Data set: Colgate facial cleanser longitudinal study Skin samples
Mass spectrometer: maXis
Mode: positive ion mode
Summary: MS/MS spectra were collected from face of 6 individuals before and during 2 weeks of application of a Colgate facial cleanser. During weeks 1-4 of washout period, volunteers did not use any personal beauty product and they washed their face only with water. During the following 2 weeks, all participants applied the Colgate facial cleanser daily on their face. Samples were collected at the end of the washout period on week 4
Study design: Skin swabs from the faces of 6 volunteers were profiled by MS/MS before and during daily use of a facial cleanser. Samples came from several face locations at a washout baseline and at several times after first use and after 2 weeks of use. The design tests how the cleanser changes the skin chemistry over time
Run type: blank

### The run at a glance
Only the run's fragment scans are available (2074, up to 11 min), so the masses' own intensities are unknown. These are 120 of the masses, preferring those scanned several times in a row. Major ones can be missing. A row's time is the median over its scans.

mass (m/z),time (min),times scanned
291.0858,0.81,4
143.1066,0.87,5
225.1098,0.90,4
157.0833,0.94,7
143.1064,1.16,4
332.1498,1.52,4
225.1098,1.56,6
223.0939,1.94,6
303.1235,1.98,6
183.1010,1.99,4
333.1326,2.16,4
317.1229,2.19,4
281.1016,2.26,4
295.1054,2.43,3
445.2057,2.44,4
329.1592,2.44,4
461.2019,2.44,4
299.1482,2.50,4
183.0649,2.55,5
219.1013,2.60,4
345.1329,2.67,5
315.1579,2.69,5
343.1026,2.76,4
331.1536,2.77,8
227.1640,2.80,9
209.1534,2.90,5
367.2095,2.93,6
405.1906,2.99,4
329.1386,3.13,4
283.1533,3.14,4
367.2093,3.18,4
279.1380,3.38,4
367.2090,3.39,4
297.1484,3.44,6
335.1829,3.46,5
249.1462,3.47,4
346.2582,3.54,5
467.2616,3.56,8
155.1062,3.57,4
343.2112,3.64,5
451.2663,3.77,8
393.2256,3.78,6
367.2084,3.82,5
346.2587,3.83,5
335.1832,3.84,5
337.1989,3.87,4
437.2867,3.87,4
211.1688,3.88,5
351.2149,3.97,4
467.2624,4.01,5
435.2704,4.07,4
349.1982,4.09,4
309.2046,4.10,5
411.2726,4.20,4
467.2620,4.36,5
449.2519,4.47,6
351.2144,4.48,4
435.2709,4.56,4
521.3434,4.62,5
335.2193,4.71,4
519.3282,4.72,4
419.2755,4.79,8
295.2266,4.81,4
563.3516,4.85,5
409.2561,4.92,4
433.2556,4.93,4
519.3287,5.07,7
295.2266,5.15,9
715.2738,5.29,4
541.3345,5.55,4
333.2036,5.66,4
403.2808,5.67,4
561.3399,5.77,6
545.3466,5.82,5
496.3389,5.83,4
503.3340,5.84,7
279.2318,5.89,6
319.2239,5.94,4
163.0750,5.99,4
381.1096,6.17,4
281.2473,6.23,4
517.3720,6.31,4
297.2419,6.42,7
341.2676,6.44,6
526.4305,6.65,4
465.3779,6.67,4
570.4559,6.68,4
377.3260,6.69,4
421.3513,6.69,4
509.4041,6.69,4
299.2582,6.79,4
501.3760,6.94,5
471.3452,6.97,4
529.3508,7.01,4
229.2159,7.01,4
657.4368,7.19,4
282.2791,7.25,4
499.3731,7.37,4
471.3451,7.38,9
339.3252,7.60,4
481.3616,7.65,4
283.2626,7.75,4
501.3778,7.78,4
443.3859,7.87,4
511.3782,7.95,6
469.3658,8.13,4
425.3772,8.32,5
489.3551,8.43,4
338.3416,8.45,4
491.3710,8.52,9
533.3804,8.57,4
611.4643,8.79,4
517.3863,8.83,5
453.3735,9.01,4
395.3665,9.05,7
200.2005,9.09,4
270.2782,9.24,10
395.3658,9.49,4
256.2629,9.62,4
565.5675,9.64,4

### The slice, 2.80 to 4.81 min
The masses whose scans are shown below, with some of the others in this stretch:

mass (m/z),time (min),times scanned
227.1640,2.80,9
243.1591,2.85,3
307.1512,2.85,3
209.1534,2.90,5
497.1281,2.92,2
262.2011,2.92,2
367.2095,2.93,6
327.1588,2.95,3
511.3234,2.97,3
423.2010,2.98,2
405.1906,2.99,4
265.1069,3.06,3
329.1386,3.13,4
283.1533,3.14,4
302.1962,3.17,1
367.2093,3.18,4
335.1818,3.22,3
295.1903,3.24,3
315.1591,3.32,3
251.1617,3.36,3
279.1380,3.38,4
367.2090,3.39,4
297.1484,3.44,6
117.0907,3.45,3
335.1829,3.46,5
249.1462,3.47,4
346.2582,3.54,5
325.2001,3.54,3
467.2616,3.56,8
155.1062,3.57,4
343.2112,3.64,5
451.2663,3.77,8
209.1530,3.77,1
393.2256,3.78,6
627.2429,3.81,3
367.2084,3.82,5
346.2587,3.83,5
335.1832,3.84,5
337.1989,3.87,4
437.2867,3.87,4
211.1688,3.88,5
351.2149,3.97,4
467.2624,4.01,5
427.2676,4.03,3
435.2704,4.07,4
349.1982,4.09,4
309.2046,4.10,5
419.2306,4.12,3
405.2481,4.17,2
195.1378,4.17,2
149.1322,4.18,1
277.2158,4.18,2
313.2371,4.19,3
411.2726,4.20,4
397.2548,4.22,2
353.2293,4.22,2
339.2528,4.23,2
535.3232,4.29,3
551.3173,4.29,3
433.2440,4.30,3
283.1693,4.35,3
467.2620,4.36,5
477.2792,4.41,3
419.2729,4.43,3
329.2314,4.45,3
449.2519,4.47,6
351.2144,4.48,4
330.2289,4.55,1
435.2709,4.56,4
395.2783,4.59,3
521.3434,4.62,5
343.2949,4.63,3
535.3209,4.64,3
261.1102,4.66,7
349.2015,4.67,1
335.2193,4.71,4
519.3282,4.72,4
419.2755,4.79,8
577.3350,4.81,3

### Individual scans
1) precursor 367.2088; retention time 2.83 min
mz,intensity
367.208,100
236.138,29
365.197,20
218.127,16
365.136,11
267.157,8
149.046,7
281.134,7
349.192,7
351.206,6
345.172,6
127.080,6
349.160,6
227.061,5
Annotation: Ion formula probably C18H32NaO6+. A better scan would help confirm this.

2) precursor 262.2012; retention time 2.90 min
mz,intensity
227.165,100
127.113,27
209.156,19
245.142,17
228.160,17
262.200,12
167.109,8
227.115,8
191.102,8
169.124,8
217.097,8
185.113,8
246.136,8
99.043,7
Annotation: Ion formula probably C13H28NO4+.
Peak formulas, by exact mass: m/z 99.043 C5H7O2+; m/z 227.165 C13H23O3+ (loss of H2O + NH3); m/z 228.160 C12H22NO3+; m/z 262.200 C13H28NO4+ precursor

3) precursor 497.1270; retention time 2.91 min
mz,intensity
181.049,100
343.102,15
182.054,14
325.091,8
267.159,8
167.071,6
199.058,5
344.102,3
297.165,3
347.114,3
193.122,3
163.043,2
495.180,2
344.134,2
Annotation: Ion C22H25O13+, likely [M+H]+ of C22H24O13; structure open.
Candidates for C22H24O13 [M+H]+, with the chance of each: COc1cc(C(=O)OCC2OC(Oc3ccc(O)c(C(=O)O)c3)C(O)C(O)C2O)cc(OC)c1O: 0.24; not listed: 0.76
Peak formulas, by exact mass: m/z 167.071 C9H11O3+; m/z 181.049 C9H9O4+; m/z 325.091 C15H17O8+ (loss of C7H8O5); m/z 343.102 C15H19O9+ (loss of C7H6O4)

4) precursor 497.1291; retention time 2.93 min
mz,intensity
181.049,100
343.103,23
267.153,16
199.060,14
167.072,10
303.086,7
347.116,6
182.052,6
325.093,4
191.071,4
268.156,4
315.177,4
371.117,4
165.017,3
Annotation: Ion C22H25O13+, likely [M+H]+ of C22H24O13; structure open. Class: Tannins.
Candidates for C22H24O13 [M+H]+, with the chance of each: COc1cc(C(=O)OCC2OC(Oc3ccc(O)c(C(=O)O)c3)C(O)C(O)C2O)cc(OC)c1O: 0.24; not listed: 0.76
Peak formulas, by exact mass: m/z 181.049 C9H9O4+; m/z 191.071 C11H11O3+; m/z 199.060 C9H11O5+; m/z 303.086 C16H15O6+ (loss of C6H10O7); m/z 325.093 C15H17O8+ (loss of C7H8O5); m/z 343.103 C15H19O9+ (loss of C7H6O4)

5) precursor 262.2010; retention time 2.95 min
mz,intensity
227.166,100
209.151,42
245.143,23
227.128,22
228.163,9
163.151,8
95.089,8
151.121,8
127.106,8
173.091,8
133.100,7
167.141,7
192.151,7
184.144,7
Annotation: The ion is C13H28NO4+. A better scan would help confirm this.

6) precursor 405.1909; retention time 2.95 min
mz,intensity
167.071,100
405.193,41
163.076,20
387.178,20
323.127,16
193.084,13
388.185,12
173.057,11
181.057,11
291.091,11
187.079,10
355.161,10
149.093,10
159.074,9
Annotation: Ion C22H29O7+, likely [M+H]+ of C22H28O7; structure open. A better scan would help confirm this.
Peak formulas, by exact mass: m/z 163.076 C10H11O2+; m/z 167.071 C9H11O3+; m/z 193.084 C11H13O3+; m/z 323.127 C20H19O4+; m/z 387.178 C22H27O6+ (loss of H2O); m/z 405.193 C22H29O7+ precursor

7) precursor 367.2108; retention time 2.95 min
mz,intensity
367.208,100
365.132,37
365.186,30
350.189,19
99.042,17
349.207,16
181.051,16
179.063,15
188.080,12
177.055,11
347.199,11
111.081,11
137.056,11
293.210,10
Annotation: Ion formula probably C18H32NaO6+. A better scan would help confirm this.

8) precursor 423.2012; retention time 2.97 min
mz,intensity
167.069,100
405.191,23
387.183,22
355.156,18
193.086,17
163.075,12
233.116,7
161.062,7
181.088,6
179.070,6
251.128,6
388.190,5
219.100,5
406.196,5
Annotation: [M+H]+ of C22H30O8; best candidate, uncertain: 5,5'-Dimethoxysecoisolariciresinol, COc1cc(CC(CO)C(CO)Cc2cc(OC)c(O)c(OC)c2)cc(OC)c1O.
Candidates for C22H30O8 [M+H]+, with the chance of each: 5,5'-Dimethoxysecoisolariciresinol, COc1cc(CC(CO)C(CO)Cc2cc(OC)c(O)c(OC)c2)cc(OC)c1O: 0.57; not listed: 0.43
Peak formulas, by exact mass: m/z 163.075 C10H11O2+; m/z 167.069 C9H11O3+; m/z 179.070 C10H11O3+; m/z 193.086 C11H13O3+; m/z 219.100 C13H15O3+; m/z 233.116 C14H17O3+ (loss of C8H14O5); m/z 251.128 C14H19O4+ (loss of C8H12O4); m/z 355.156 C21H23O5+; m/z 387.183 C22H27O6+ (loss of 2 H2O); m/z 405.191 C22H29O7+ (loss of H2O)

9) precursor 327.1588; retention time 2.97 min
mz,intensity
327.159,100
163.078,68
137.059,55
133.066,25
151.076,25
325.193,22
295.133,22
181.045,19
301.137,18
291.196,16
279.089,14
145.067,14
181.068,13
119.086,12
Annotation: The ion is C20H23O4+.

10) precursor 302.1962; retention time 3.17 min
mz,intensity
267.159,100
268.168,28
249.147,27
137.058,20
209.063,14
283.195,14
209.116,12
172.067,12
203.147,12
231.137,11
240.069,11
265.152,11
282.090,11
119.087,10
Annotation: The ion is C15H28NO5+.
Peak formulas, by exact mass: m/z 137.058 C8H9O2+; m/z 209.116 C12H17O3+; m/z 231.137 C15H19O2+; m/z 249.147 C15H21O3+ (loss of 2 H2O + NH3); m/z 267.159 C15H23O4+ (loss of H2O + NH3)

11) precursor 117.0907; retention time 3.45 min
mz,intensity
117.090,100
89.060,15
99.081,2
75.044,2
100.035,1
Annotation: Ion C6H13O2+, likely [M+H]+ of C6H12O2; structure open.
Candidates for C6H12O2 [M+H]+, with the chance of each: Butyl acetate, CCCCOC(C)=O: 0.30; ethyl butanoate, CCCC(=O)OCC: 0.14; 1-ethoxy-1-methoxycyclopropane, CCOC1(OC)CC1: 0.08; not listed: 0.48
Peak formulas, by exact mass: m/z 75.044 C3H7O2+ (loss of C3H6); m/z 89.060 C4H9O2+ (loss of C2H4); m/z 99.081 C6H11O+ (loss of H2O); m/z 117.090 C6H13O2+ precursor

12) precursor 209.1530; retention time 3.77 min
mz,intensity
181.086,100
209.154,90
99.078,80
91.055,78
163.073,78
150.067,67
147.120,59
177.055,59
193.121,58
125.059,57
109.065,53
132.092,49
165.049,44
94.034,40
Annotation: Ion formula probably C13H21O2+.

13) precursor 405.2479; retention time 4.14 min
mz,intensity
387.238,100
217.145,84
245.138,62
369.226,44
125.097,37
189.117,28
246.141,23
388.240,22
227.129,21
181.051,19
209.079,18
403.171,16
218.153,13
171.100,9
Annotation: Ion formula probably C20H37O8+.
Peak formulas, by exact mass: m/z 125.097 C8H13O+; m/z 171.100 C9H15O3+; m/z 209.079 C11H13O4+; m/z 227.129 C12H19O4+ (loss of C8H18O4); m/z 245.138 C12H21O5+ (loss of C8H16O3); m/z 369.226 C20H33O6+ (loss of 2 H2O); m/z 387.238 C20H35O7+ (loss of H2O)

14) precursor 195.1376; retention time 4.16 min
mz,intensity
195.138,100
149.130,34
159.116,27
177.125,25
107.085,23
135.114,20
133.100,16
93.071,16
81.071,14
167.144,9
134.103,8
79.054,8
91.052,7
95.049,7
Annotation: The ion is C12H19O2+. A better scan would help confirm this.

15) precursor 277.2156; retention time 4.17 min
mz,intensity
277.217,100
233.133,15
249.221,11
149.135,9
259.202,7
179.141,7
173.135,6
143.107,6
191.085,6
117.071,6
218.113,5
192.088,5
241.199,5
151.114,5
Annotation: Ion formula probably C18H29O2+.

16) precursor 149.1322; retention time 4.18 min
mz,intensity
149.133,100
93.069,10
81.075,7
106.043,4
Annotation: The ion is C11H17+.

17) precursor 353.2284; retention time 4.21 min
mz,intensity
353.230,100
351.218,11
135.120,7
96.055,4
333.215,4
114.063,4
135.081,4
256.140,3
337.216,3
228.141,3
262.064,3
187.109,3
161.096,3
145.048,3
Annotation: Ion formula probably C20H33O5+. A better scan would help confirm this.

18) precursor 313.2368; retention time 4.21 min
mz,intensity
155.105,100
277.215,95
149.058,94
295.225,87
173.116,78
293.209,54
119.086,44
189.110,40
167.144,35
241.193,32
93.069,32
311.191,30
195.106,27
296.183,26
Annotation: Ion C18H33O4+, likely [M+H]+ of C18H32O4; structure open. Much of the strong signal is not assigned to this ion.

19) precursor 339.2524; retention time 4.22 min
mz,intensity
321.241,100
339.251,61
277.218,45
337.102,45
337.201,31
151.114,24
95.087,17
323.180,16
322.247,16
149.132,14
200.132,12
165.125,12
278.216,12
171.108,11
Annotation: The ion is C20H35O4+.

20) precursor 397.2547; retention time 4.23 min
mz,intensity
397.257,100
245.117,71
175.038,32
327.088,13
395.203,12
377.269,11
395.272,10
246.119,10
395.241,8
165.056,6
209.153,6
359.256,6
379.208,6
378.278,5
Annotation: Ion formula probably C20H38NaO6+. This ion alone may not settle the call.

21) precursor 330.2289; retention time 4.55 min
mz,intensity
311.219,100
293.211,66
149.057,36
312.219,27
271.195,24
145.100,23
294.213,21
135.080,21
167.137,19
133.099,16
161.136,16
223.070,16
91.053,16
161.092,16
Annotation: Ion formula probably C17H32NO5+. The call may need more than this one scan. Much of the strong signal is not assigned to this ion.

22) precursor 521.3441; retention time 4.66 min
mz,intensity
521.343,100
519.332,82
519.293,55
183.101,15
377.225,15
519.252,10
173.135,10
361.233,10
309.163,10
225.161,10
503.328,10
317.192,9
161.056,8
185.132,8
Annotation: Ion formula probably C28H50NaO7+.

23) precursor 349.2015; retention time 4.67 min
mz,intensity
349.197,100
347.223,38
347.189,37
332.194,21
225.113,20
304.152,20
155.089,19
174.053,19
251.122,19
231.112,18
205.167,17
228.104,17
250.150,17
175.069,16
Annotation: Ion formula probably C20H29O5+. A better scan would help confirm this. Much of the strong signal is not assigned to this ion.

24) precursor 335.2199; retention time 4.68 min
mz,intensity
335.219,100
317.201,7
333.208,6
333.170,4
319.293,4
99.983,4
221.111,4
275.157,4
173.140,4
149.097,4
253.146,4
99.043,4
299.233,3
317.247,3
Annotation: The ion is C20H31O4+. A better scan would help confirm this.

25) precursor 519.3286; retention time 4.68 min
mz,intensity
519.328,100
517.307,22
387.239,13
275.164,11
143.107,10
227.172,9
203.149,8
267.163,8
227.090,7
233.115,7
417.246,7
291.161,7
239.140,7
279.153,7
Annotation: Ion formula probably C28H48NaO7+. A better scan would help confirm this.

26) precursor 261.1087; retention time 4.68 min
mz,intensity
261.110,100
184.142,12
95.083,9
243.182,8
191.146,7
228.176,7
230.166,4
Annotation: Ion formula probably C13H18NaO4+. A better scan would help confirm this.

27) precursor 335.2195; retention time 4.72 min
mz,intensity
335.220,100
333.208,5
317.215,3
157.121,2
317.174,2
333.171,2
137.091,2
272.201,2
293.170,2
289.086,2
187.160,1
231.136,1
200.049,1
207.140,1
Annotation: The ion is C20H31O4+. A better scan would help confirm this.

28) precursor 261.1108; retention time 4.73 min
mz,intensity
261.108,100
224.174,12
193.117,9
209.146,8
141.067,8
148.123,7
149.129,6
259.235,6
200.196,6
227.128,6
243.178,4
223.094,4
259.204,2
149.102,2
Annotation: Ion formula probably C13H18NaO4+. A better scan would help confirm this.

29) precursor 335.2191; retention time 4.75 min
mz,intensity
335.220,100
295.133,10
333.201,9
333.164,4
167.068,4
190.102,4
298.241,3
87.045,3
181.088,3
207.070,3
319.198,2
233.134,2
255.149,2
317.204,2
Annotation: Ion formula probably C20H31O4+. A better scan would help confirm this.

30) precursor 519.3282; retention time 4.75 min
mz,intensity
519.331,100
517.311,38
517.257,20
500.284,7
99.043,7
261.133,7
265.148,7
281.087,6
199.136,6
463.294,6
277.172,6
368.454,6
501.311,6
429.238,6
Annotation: Ion formula probably C28H48NaO7+. A better scan would help confirm this.

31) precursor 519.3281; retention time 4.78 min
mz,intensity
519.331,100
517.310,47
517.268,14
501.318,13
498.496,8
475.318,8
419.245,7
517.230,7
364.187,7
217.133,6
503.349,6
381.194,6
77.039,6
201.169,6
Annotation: Ion formula probably C28H48NaO7+. A better scan would help confirm this.

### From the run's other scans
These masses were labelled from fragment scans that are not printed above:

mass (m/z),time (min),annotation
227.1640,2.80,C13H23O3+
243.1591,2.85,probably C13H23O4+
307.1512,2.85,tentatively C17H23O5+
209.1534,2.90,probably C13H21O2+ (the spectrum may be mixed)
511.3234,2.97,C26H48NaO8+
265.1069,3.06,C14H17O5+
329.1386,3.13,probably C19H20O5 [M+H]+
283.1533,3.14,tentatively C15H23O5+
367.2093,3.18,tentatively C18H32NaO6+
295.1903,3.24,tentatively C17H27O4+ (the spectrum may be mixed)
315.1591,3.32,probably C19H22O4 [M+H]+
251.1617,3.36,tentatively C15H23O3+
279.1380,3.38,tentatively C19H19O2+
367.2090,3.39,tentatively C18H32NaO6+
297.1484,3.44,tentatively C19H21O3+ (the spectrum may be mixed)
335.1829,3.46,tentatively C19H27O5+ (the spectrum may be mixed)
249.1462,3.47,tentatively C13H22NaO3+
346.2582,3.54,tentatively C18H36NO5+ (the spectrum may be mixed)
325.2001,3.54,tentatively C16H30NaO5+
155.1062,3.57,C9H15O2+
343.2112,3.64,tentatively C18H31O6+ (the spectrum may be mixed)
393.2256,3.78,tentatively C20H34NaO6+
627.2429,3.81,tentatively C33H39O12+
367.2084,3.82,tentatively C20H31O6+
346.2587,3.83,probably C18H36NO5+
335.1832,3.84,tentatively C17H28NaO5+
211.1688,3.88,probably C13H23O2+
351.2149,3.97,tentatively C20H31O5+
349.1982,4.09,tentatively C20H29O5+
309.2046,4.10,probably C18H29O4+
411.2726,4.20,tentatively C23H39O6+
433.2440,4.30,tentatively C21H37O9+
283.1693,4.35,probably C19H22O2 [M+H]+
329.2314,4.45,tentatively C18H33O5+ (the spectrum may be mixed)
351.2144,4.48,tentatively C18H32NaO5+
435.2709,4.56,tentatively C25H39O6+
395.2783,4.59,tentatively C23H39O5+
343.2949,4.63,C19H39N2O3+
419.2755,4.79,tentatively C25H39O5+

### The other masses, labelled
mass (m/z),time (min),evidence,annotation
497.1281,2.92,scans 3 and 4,probably C22H24O13 [M+H]+
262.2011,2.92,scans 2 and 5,tentatively C13H28NO4+
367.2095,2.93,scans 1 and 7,tentatively C18H32NaO6+
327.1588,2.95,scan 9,probably C20H23O4+
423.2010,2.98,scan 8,"tentatively 5,5'-Dimethoxysecoisolariciresinol, C22H30O8 [M+H]+"
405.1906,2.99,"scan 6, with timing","probably [M+H-H2O]+ of the molecule that gives 423.2010 (tentatively 5,5'-Dimethoxysecoisolariciresinol)"
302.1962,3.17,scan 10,C15H28NO5+
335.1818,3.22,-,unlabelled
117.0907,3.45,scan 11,probably C6H12O2 [M+H]+
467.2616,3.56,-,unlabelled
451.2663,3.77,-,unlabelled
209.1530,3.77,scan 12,tentatively C13H21O2+
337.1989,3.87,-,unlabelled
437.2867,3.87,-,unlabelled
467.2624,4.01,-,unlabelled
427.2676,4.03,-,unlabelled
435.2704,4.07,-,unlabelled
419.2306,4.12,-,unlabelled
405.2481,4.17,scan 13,tentatively C20H37O8+
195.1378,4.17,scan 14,probably C12H19O2+
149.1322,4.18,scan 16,probably C11H17+
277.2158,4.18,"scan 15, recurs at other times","tentatively C18H29O2+ (perhaps background, or a peak's tail)"
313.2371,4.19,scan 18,probably C18H32O4 [M+H]+ (the spectrum may be mixed)
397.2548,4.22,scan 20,tentatively C20H38NaO6+
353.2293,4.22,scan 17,tentatively C20H33O5+
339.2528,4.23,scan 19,probably C20H35O4+
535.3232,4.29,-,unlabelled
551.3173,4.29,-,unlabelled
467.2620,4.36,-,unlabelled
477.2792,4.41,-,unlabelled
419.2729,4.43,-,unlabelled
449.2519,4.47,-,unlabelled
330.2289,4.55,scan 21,tentatively C17H32NO5+ (the spectrum may be mixed)
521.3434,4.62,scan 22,tentatively C28H50NaO7+
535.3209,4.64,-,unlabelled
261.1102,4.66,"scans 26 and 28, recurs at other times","tentatively C13H18NaO4+ (perhaps background, or a peak's tail)"
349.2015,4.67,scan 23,tentatively C20H29O5+ (the spectrum may be mixed)
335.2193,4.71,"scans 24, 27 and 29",probably C20H31O4+
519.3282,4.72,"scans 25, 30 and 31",tentatively C28H48NaO7+
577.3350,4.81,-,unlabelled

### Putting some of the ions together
- At 2.98 min, 2 masses probably come from one molecule, tentatively 5,5'-Dimethoxysecoisolariciresinol (C22H30O8): 423.2010 [M+H]+ and 405.1906 [M+H-H2O]+.